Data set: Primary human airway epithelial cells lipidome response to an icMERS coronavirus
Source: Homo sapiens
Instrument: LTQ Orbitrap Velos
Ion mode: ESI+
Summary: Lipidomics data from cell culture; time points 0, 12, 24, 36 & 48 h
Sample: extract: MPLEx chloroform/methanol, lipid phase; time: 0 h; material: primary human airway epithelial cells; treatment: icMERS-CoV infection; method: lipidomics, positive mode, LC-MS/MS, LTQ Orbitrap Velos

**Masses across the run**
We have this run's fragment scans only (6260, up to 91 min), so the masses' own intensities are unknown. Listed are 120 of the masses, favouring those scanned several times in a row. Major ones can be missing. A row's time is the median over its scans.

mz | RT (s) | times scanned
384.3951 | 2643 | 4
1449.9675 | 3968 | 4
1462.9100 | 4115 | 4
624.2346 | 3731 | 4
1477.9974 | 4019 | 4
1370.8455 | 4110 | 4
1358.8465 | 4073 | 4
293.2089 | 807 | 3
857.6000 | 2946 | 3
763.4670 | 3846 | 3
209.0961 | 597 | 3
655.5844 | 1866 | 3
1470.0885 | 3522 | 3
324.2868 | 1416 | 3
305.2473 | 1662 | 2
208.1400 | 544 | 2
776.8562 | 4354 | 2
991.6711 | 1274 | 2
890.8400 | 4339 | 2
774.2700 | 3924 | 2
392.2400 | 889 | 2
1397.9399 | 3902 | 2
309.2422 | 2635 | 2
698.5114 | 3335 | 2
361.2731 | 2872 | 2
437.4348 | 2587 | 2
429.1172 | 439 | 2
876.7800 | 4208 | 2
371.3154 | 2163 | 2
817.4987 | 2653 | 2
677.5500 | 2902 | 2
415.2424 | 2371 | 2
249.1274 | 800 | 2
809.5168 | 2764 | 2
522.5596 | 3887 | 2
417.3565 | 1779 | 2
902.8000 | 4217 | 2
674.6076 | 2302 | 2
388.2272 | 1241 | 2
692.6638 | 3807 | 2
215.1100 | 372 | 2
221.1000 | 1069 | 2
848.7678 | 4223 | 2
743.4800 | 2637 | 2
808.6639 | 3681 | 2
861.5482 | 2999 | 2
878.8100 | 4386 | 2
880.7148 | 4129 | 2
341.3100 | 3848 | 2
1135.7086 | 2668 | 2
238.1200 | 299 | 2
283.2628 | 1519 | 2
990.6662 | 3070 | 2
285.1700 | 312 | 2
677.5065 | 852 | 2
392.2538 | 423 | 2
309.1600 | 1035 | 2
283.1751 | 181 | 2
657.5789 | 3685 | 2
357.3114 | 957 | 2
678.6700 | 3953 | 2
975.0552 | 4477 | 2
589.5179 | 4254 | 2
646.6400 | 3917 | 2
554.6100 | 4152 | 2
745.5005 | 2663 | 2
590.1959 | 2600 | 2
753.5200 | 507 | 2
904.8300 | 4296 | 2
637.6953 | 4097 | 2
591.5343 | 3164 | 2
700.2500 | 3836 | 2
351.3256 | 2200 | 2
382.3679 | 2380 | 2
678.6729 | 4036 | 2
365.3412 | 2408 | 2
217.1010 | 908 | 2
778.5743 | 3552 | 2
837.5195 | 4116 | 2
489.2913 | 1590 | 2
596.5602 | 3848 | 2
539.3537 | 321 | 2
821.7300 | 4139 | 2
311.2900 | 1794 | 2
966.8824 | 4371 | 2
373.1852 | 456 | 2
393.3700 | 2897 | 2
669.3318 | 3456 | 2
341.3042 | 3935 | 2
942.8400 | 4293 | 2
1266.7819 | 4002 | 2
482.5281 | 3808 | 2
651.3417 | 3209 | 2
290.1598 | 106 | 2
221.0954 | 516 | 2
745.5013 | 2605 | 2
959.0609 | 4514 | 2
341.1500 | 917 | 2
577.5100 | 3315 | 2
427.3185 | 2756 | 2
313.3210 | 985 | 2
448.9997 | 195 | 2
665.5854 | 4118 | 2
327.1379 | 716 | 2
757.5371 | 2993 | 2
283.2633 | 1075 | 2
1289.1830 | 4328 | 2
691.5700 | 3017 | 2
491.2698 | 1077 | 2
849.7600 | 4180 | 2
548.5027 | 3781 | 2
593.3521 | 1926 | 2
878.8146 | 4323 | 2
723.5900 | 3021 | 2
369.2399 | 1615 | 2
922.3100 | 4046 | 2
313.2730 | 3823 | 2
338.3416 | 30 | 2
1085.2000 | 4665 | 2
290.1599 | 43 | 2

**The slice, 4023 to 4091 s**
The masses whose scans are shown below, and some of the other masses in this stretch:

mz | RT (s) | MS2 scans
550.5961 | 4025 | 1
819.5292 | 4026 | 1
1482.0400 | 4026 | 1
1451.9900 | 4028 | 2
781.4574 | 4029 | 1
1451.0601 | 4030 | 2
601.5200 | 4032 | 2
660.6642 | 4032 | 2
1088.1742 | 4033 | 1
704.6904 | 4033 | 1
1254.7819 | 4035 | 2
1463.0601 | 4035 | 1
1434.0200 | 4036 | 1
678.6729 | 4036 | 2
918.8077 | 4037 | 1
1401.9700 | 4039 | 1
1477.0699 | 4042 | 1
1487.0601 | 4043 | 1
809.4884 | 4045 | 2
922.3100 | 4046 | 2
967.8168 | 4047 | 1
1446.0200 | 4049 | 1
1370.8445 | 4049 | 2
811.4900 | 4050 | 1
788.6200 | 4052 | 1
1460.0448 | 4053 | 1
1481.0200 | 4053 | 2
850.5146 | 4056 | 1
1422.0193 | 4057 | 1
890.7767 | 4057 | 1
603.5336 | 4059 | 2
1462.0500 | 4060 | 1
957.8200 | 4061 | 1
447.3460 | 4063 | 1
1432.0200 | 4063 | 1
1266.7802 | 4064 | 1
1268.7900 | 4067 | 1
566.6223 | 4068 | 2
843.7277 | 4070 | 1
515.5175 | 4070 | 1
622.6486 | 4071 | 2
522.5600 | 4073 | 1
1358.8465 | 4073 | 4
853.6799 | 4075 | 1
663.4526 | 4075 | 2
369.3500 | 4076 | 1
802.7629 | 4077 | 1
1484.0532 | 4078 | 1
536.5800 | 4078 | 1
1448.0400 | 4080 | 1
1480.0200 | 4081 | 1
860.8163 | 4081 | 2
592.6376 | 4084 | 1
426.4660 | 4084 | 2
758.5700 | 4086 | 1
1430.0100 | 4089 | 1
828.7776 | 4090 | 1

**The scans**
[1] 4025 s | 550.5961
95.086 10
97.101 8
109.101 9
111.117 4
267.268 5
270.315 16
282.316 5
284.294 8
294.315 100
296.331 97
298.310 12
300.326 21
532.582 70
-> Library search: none. Formula: undetermined. Low-mass fragments fit 109.101 C8H13+, 97.101 C7H13+, 95.086 C7H11+.

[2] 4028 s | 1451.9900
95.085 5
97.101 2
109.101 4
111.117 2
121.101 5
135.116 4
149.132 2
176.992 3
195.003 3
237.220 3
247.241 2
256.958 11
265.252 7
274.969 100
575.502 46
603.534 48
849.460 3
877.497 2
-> Ion C79H146NaO17P2+, likely [M+Na]+ of C79H146O17P2; structure open. Confidence 0.79.
Peak formulas, by exact mass:
- 95.085 C7H11+
- 121.101 C9H13+
- 135.116 C10H15+
- 256.958 C3H8NaO8P2+
- 265.252 C18H33O+
- 274.969 C3H10NaO9P2+

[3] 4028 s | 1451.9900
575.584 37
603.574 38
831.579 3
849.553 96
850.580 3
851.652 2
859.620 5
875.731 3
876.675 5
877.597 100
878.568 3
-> Best ion formula, uncertain: C79H146NaO17P2+. This scan alone may not settle the call. Some main peaks are unassigned, so the spectrum may be mixed.

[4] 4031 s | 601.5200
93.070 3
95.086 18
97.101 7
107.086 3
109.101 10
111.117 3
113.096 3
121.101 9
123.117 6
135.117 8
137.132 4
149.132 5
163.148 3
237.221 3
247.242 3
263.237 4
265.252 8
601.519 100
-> Ion C39H69O4+, likely [M+H-H2O]+ of C39H70O5; structure open. Confidence 0.84.
Peak formulas, by exact mass:
- 93.070 C7H9+
- 95.086 C7H11+
- 97.101 C7H13+
- 107.086 C8H11+
- 109.101 C8H13+
- 111.117 C8H15+
- 113.096 C7H13O+
- 121.101 C9H13+
- 123.117 C9H15+
- 135.117 C10H15+
- 137.132 C10H17+
- 149.132 C11H17+
- 163.148 C12H19+
- 237.221 C16H29O+
- 247.242 C18H31+
- 263.237 C18H31O+
- 265.252 C18H33O+
- 601.519 precursor

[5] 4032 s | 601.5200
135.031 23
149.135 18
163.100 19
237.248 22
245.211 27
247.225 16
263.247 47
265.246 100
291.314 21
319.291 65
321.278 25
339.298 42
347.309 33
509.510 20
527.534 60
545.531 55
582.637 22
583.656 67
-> Best ion formula, uncertain: C39H69O4+. This scan alone may not settle the call.

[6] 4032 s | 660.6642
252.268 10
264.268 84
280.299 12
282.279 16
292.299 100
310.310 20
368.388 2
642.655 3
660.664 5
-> [M+H-H2O]+ of Cer 44:1;O2, C44H87NO3 (rule-based lipid annotation).
Peak formulas, by exact mass:
- 252.268 C17H34N+
- 264.268 C18H34N+
- 280.299 C19H38N+
- 282.279 C18H36NO+
- 292.299 C20H38N+
- 310.310 C20H40NO+
- 660.664 precursor

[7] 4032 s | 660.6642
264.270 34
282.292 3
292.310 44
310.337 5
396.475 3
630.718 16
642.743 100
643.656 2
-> Fragments are those of a ceramide. Mass fits Cer 18:1;O2/26:0, C44H87NO3, as [M+H-H2O]+. Double-bond positions are not determined.
Peak formulas, by exact mass:
- 264.270 C18H34N+

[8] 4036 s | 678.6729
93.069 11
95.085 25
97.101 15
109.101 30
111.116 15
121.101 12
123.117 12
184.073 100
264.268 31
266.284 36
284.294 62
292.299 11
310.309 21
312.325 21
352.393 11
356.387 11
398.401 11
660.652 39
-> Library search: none. Formula: undetermined. Low-mass fragments fit 123.117 C9H15+, 121.101 C9H13+, 111.116 C8H15+, 109.101 C8H13+, 97.101 C7H13+, 95.085 C7H11+, 93.069 C7H9+.

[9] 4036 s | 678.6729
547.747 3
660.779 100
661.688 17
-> Best ion formula, uncertain: C44H88NO3+. This scan alone may not settle the call. Some main peaks are unassigned, so the spectrum may be mixed.

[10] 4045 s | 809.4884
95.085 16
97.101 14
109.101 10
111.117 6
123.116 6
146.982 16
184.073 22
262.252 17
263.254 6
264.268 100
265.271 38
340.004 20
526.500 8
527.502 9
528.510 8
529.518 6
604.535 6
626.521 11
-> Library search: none. Formula: undetermined. Low-mass fragments fit 123.116 C9H15+, 111.117 C8H15+, 109.101 C8H13+, 97.101 C7H13+, 95.085 C7H11+.

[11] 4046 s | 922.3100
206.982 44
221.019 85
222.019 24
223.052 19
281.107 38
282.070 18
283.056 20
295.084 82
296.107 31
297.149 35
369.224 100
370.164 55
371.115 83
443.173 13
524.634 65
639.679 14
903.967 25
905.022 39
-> Reads as siloxane background ion. This scan alone may not settle the call. Confidence 0.93.

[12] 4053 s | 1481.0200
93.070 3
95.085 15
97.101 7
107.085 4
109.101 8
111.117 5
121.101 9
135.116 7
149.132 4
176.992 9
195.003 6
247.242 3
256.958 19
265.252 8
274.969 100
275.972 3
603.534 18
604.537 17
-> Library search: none. Formula: undetermined. Low-mass fragments fit 135.116 C10H15+, 121.101 C9H13+, 109.101 C8H13+, 97.101 C7H13+, 95.085 C7H11+.

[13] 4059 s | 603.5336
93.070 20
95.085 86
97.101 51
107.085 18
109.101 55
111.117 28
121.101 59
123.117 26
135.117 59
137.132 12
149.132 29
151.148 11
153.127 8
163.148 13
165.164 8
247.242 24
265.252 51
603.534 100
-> Ion C39H71O4+, likely [M+H-H2O]+ of C39H72O5; structure open. Confidence 0.96. Class: Glycerolipids.
Peak formulas, by exact mass:
- 93.070 C7H9+
- 95.085 C7H11+
- 97.101 C7H13+
- 107.085 C8H11+
- 109.101 C8H13+
- 111.117 C8H15+
- 121.101 C9H13+
- 123.117 C9H15+
- 135.117 C10H15+
- 137.132 C10H17+
- 149.132 C11H17+
- 151.148 C11H19+
- 153.127 C10H17O+
- 163.148 C12H19+
- 165.164 C12H21+
- 247.242 C18H31+
- 265.252 C18H33O+
- 603.534 precursor

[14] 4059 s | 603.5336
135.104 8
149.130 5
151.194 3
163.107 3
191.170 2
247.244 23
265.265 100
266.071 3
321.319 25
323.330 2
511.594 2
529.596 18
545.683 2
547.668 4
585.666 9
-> Composition C39H71O4+; not identified further. This scan alone may not settle the call. Some main peaks are unassigned, so the spectrum may be mixed.

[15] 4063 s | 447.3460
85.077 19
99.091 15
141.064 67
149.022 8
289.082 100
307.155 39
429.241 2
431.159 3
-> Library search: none. Formula: undetermined. Low-mass fragments fit 99.091 C5H11N2+, 85.077 C4H9N2+.

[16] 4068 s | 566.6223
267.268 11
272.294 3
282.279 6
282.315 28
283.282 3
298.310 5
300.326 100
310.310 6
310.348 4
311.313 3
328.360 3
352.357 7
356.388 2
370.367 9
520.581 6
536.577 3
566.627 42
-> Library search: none. Candidate ion formulas, none certain: C38H80NO+, score 0.62. The first would be C38H79NO as [M+H]+. If C38H80NO+: peaks explained: 520.581 C36H74N+, 300.326 C19H42NO+, 298.310 C19H40NO+, 282.315 C19H40N+, 267.268 C18H35O+.

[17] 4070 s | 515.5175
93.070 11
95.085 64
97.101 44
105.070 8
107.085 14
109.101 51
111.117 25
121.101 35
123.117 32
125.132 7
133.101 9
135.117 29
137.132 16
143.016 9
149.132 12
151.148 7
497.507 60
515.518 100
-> Best ion formula, uncertain: C36H67O+. Confidence 0.79.
Peak formulas, by exact mass:
- 93.070 C7H9+
- 95.085 C7H11+
- 97.101 C7H13+
- 105.070 C8H9+
- 107.085 C8H11+
- 109.101 C8H13+
- 111.117 C8H15+
- 121.101 C9H13+
- 123.117 C9H15+
- 125.132 C9H17+
- 133.101 C10H13+
- 135.117 C10H15+
- 137.132 C10H17+
- 149.132 C11H17+
- 151.148 C11H19+
- 497.507 C36H65+ (loss of H2O)
- 515.518 precursor

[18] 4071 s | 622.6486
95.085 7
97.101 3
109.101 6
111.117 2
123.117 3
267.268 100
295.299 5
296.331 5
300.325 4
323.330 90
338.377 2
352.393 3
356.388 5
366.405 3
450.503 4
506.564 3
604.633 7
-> Best ion formula, uncertain: C41H84NO2+. Confidence 0.86.
Peak formulas, by exact mass:
- 95.085 C7H11+
- 109.101 C8H13+
- 267.268 C18H35O+
- 295.299 C20H39O+
- 296.331 C20H42N+
- 300.325 C19H42NO+
- 323.330 C22H43O+
- 356.388 C23H50NO+

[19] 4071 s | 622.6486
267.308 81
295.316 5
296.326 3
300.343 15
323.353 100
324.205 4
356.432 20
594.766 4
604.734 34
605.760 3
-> Best ion formula, uncertain: C41H84NO2+. This scan alone may not settle the call.

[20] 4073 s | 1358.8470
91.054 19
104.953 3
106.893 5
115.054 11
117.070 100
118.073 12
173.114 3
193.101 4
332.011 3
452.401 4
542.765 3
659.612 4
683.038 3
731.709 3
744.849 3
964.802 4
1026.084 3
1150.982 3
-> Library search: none. Formula: undetermined. Low-mass fragments fit 117.070 C9H9+, 115.054 C9H7+, 91.054 C7H7+. Commonly read as 91.054 (benzyl or tropylium), though other structures fit.

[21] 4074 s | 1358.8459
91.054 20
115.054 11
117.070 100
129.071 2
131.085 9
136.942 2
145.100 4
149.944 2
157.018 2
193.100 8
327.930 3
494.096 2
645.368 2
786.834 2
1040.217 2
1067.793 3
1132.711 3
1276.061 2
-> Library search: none. Formula: undetermined. Low-mass fragments fit 131.085 C10H11+, 117.070 C9H9+, 115.054 C9H7+, 91.054 C7H7+. Commonly read as 91.054 (benzyl or tropylium), though other structures fit.

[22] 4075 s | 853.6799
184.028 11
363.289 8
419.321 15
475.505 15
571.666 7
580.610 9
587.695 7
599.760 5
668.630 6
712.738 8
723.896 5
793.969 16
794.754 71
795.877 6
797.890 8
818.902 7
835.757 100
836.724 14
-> Best ion formula, uncertain: C49H94N2O7P+. This scan alone may not settle the call.

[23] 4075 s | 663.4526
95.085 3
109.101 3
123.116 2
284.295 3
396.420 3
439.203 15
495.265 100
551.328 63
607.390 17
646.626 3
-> [M+H]+ of C42H63O4P, probably Tris(2,4-di-tert-butylphenyl)phosphate, CC(C)(C)c1ccc(OP(=O)(Oc2ccc(C(C)(C)C)cc2C(C)(C)C)Oc2ccc(C(C)(C)C)cc2C(C)(C)C)c(C(C)(C)C)c1. Confidence 0.80.
Peak formulas, by exact mass:
- 439.203 C26H32O4P+
- 495.265 C30H40O4P+ (loss of C12H24)
- 551.328 C34H48O4P+ (loss of C8H16)
- 607.390 C38H56O4P+ (loss of C4H8)
Ranked candidates for C42H63O4P [M+H]+:
- Tris(2,4-di-tert-butylphenyl)phosphate, CC(C)(C)c1ccc(OP(=O)(Oc2ccc(C(C)(C)C)cc2C(C)(C)C)Oc2ccc(C(C)(C)C)cc2C(C)(C)C)c(C(C)(C)C)c1: 0.80
- tris(3,5-ditert-butylphenyl) phosphate, CC(C)(C)c1cc(OP(=O)(Oc2cc(C(C)(C)C)cc(C(C)(C)C)c2)Oc2cc(C(C)(C)C)cc(C(C)(C)C)c2)cc(C(C)(C)C)c1: 0.04
- something else: 0.16

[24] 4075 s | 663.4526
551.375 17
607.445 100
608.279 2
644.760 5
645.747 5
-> Composition C42H64O4P+; not identified further. This scan alone may not settle the call.

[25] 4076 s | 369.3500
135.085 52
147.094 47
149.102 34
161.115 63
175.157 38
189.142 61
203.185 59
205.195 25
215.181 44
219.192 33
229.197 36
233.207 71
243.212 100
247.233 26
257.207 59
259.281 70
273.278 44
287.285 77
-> Best ion formula, uncertain: C27H45+. This scan alone may not settle the call. Some main peaks are unassigned, so the spectrum may be mixed.

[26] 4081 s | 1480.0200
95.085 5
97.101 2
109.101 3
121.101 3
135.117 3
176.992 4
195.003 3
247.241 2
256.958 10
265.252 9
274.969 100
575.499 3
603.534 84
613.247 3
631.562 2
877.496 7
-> Ion C81H150NaO17P2+, likely [M+Na]+ of C81H150O17P2; structure open. Confidence 0.74. Class: Glycerophospholipids.
Peak formulas, by exact mass:
- 95.085 C7H11+
- 256.958 C3H8NaO8P2+
- 274.969 C3H10NaO9P2+

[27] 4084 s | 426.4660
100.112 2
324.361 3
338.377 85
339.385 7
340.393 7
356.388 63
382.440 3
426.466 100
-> Composition C28H60NO+; not identified further. Confidence 0.98. Class: Organonitrogen compounds.
Peak formulas, by exact mass:
- 338.377 C23H48N+ (loss of C5H12O)
- 340.393 C23H50N+ (loss of C5H10O)
- 356.388 C23H50NO+ (loss of C5H10)
- 426.466 precursor

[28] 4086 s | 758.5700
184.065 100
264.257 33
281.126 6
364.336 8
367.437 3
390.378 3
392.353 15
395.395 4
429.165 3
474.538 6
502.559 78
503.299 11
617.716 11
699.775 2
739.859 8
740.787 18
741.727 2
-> A weak lead: PC 34:2, C42H80NO8P, [M+H]+.

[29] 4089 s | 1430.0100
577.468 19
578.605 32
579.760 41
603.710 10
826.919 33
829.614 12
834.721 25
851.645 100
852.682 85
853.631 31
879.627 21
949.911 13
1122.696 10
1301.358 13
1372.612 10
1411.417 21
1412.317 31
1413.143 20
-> Best ion formula, uncertain: C79H147O17P2+. Another ion of the same compound would help confirm this. Some main peaks are unassigned, so the spectrum may be mixed.

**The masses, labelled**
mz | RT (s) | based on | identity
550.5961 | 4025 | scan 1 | no label
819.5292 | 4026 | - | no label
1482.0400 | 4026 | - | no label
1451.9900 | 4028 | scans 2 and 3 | probably C79H146O17P2 [M+Na]+
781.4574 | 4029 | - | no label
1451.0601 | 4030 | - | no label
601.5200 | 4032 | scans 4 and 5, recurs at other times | probably C39H70O5 [M+H-H2O]+ (perhaps background, or a peak's tail)
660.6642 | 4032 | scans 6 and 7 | Cer 44:1;O2, C44H87NO3 [M+H-H2O]+
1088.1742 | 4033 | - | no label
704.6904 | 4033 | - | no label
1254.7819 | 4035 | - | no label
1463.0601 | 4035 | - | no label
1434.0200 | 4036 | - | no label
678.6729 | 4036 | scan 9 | tentatively C44H88NO3+ (the spectrum may be mixed)
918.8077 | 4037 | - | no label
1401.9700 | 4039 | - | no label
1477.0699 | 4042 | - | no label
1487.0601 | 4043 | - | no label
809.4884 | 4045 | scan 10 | no label
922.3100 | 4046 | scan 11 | probably a siloxane background ion
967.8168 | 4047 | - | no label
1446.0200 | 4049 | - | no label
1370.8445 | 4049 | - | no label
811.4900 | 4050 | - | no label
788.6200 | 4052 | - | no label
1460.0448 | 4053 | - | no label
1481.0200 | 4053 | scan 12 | no label
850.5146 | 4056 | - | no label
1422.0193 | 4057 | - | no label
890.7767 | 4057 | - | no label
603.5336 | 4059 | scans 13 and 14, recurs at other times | probably C39H72O5 [M+H-H2O]+ (perhaps background, or a peak's tail)
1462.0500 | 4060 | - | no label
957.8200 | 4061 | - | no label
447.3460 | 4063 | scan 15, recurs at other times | no label (perhaps background, or a peak's tail)
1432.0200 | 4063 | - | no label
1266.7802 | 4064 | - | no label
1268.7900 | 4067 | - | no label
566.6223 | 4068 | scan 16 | no label
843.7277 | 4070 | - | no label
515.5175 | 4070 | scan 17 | tentatively C36H67O+
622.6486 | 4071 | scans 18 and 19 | tentatively C41H84NO2+
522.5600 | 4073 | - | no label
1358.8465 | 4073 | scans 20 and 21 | no label
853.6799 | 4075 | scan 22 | tentatively C49H94N2O7P+
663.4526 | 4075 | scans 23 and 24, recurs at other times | likely Tris(2,4-di-tert-butylphenyl)phosphate, C42H63O4P [M+H]+, usually a lab contaminant (perhaps background, or a peak's tail)
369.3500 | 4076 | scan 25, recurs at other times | tentatively C27H45+ (the spectrum may be mixed) (perhaps background, or a peak's tail)
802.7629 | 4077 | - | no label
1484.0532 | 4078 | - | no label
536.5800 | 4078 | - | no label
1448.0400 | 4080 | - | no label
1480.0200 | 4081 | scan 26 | probably C81H150O17P2 [M+Na]+
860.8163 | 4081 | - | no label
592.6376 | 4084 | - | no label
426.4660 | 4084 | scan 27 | C28H60NO+
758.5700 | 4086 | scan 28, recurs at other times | tentatively PC 34:2, C42H80NO8P [M+H]+ (perhaps background, or a peak's tail)
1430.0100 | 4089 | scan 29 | tentatively C79H147O17P2+ (the spectrum may be mixed)
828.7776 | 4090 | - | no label